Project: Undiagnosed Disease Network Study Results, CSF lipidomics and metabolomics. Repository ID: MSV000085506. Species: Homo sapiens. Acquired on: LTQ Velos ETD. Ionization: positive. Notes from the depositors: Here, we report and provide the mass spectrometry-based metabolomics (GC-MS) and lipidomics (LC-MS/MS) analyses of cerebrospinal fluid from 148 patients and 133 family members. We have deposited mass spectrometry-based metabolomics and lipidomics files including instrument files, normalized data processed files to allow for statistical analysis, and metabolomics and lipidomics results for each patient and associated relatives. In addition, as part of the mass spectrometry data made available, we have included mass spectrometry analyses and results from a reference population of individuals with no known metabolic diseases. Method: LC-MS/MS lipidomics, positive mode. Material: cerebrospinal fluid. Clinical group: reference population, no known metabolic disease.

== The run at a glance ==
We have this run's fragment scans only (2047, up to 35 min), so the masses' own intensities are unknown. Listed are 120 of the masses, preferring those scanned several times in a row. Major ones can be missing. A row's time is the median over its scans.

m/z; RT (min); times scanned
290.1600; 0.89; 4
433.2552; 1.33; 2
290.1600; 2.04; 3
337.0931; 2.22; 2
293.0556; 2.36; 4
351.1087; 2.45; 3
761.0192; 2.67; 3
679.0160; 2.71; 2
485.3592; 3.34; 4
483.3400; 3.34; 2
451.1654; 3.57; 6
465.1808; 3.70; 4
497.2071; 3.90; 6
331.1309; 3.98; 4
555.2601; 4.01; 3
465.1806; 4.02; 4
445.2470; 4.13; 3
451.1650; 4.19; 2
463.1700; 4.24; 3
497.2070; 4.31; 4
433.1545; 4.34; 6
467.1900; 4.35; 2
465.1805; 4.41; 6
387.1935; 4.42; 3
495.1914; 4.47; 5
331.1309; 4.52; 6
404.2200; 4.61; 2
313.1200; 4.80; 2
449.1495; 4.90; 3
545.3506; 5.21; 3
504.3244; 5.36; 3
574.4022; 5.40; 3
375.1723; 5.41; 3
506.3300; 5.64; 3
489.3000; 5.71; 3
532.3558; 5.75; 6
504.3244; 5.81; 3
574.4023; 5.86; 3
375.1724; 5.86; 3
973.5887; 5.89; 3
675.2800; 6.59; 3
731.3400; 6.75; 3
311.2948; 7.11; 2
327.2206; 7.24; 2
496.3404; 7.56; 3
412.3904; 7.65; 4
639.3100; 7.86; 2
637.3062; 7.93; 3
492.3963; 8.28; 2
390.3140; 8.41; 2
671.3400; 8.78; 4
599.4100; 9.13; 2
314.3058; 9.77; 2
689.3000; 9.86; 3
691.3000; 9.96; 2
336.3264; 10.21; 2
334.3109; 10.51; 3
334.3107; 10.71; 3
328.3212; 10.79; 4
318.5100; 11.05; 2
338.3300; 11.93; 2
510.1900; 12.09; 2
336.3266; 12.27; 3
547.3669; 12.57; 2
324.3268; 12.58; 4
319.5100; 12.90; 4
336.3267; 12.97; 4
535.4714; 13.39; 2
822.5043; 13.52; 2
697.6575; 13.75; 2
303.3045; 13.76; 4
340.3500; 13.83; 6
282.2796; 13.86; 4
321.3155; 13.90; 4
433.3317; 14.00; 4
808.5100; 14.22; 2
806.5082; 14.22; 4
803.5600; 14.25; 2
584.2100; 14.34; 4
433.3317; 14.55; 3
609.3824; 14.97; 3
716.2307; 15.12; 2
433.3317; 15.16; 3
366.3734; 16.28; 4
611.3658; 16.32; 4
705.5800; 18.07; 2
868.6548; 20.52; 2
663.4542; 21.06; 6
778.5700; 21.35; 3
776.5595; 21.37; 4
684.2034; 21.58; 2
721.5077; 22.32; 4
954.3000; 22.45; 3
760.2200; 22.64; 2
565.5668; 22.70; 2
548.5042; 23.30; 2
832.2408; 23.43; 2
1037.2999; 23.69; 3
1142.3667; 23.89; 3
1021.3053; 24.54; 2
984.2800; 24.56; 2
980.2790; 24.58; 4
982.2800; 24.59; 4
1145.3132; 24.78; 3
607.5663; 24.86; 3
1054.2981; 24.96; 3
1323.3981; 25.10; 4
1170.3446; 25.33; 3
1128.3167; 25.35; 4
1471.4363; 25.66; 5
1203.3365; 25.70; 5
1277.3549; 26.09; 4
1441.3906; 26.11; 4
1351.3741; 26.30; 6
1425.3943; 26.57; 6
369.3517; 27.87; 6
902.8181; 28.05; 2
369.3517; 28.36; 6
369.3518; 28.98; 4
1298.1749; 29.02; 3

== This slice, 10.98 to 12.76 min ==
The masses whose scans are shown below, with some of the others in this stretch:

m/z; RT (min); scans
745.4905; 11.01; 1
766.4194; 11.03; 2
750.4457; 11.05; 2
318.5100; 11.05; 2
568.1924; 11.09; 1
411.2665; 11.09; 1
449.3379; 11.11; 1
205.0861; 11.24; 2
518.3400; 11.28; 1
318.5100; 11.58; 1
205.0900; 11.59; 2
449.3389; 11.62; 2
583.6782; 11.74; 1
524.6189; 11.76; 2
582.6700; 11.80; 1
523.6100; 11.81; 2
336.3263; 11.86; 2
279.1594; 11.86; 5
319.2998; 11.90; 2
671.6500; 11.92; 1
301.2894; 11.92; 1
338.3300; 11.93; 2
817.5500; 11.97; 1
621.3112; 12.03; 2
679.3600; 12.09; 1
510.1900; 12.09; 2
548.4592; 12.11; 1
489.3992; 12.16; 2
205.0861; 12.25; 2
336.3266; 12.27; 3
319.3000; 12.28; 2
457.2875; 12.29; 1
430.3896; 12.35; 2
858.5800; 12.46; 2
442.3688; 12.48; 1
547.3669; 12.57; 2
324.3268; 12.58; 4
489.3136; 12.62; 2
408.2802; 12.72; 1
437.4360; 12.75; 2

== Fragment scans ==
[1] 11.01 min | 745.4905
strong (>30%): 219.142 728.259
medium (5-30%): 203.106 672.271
Ion formula probably C44H65N4O6+. Another ion of the same compound would help confirm this. Some main peaks are unassigned, so the spectrum may be mixed.

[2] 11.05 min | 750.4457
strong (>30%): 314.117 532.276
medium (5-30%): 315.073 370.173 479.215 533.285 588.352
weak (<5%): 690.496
Ion formula probably C44H61N3NaO6+. A better scan would help confirm this.

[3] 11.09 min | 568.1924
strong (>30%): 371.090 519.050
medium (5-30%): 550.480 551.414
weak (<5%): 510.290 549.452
Likely siloxane background ion. A better scan would help confirm this. Estimated probability 0.93.

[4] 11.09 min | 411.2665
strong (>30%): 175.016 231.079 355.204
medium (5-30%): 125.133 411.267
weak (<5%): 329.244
Ion formula probably C23H40O4P+. Estimated probability 0.66.
Possible structures for C23H39O4P [M+H]+ (probability): CCCCOP(=O)(OCCCC)Oc1ccc(C2CCC(CCC)CC2)cc1 (in silico) (16%); something else (84%)
Peak assignments: 411.267 precursor; 355.204 C19H32O4P+ (loss of C4H8); 231.079 C10H16O4P+ (loss of C13H24); 175.016 C6H8O4P+; 125.133 C9H17+

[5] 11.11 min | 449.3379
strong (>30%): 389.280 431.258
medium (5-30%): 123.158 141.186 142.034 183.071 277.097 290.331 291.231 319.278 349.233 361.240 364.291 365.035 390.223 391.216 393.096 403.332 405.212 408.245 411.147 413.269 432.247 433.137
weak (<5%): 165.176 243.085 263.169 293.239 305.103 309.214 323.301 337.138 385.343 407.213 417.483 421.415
Ion formula probably C26H45N2O4+. A better scan would help confirm this.

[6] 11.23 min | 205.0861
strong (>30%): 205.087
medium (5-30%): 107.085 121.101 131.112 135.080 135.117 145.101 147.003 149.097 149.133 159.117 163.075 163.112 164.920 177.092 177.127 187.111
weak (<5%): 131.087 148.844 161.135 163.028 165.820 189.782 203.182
Ion formula probably C12H13O3+. A better scan would help confirm this.

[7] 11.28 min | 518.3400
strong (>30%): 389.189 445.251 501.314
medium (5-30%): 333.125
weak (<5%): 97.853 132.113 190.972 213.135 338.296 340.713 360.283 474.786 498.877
Ion formula probably C30H49NO4P+. Another ion of the same compound would help confirm this. Estimated probability 0.69.
Peak assignments: 501.314 C30H46O4P+ (loss of NH3); 445.251 C26H38O4P+ (loss of C4H11N); 389.189 C22H30O4P+ (loss of C8H19N); 333.125 C18H22O4P+ (loss of C12H27N)

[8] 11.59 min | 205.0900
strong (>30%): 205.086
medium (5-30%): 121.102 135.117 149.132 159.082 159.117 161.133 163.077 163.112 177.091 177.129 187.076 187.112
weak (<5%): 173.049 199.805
No annotation.

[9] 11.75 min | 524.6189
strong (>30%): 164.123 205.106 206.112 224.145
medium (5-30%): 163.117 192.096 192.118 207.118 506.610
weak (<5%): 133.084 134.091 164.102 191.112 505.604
Likely inorganic or metal-containing ion. A better scan would help confirm this. Estimated probability 0.78.

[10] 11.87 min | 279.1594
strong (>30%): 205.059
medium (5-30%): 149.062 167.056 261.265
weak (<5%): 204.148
Composition C16H23O4+; not identified further. A better scan would help confirm this. Some main peaks are unassigned, so the spectrum may be mixed.

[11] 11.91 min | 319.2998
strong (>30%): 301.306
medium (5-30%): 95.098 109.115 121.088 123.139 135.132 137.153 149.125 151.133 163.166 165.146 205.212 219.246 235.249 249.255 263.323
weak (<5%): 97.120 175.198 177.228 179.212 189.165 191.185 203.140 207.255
Composition C22H39O+; not identified further. A better scan would help confirm this. Some main peaks are unassigned, so the spectrum may be mixed.

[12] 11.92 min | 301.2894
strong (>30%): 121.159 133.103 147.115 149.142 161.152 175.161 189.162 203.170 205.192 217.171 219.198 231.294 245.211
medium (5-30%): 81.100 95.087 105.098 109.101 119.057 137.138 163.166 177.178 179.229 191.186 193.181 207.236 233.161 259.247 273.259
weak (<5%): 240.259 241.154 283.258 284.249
Composition C22H37+; not identified further. A better scan would help confirm this.

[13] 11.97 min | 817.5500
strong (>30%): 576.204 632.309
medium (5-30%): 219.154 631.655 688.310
Ion formula probably C48H73N4O7+. A better scan would help confirm this. Some main peaks are unassigned, so the spectrum may be mixed.

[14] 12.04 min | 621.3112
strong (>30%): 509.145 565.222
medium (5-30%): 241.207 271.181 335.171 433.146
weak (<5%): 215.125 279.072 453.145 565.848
Composition C33H51O7P2+; not identified further. A better scan would help confirm this. Some main peaks are unassigned, so the spectrum may be mixed.

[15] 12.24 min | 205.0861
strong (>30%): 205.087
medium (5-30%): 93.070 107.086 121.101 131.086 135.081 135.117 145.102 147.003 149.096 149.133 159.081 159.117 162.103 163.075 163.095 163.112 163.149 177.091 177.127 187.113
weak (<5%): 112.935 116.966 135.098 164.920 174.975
Ion formula probably C12H13O3+. A better scan would help confirm this.

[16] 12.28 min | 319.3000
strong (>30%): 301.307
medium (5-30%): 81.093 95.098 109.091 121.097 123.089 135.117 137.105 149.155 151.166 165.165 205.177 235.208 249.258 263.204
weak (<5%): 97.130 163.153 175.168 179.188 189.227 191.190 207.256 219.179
Composition C22H39O+; not identified further. A better scan would help confirm this. Some main peaks are unassigned, so the spectrum may be mixed.

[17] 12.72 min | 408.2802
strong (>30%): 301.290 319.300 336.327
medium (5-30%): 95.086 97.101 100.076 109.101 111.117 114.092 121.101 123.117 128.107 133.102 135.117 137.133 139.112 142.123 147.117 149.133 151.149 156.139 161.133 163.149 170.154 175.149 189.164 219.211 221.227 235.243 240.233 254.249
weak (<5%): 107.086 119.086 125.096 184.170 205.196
Low-mass fragments fit 170.154 C10H20NO+, 163.149 C12H19+, 161.133 C12H17+, 156.139 C9H18NO+, 151.149 C11H19+, 149.133 C11H17+, 147.117 C11H15+, 142.123 C8H16NO+, 139.112 C9H15O+, 137.133 C10H17+, 135.117 C10H15+, 133.102 C10H13+, 128.107 C7H14NO+, 123.117 C9H15+, 121.101 C9H13+, 114.092 C6H12NO+, 111.117 C8H15+, 109.101 C8H13+, 100.076 C5H10NO+, 97.101 C7H13+, 95.086 C7H11+.

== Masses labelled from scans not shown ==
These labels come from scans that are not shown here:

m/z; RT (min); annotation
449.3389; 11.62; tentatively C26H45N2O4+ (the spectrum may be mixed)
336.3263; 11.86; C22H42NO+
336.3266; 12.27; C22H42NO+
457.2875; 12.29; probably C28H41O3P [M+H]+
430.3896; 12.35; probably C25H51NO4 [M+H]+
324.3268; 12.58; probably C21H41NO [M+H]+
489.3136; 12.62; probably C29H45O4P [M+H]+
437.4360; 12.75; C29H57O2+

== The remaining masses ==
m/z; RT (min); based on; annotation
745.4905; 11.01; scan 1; tentatively C44H65N4O6+ (the spectrum may be mixed)
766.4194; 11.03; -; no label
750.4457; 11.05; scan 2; tentatively C44H61N3NaO6+
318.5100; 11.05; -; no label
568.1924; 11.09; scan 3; probably a siloxane background ion
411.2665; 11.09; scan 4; tentatively C23H40O4P+
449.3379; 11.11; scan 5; tentatively C26H45N2O4+
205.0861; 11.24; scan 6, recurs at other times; tentatively C12H13O3+ (perhaps background, or a peak's tail)
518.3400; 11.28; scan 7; tentatively C30H49NO4P+
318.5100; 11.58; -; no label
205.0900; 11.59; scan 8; no label
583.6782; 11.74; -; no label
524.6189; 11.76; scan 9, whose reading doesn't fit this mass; no label
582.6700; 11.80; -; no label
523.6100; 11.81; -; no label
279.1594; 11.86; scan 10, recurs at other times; probably C16H23O4+ (the spectrum may be mixed) (perhaps background, or a peak's tail)
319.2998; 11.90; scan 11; probably C22H39O+ (the spectrum may be mixed)
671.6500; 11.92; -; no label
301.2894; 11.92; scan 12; probably C22H37+
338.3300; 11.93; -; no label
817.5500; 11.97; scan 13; tentatively C48H73N4O7+ (the spectrum may be mixed)
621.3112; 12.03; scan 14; probably C33H51O7P2+ (the spectrum may be mixed)
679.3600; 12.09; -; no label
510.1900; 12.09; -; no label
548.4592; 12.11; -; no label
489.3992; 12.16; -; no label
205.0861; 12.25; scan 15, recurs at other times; tentatively C12H13O3+ (perhaps background, or a peak's tail)
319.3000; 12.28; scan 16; probably C22H39O+ (the spectrum may be mixed)
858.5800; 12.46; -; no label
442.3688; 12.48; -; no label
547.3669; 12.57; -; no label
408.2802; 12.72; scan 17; no label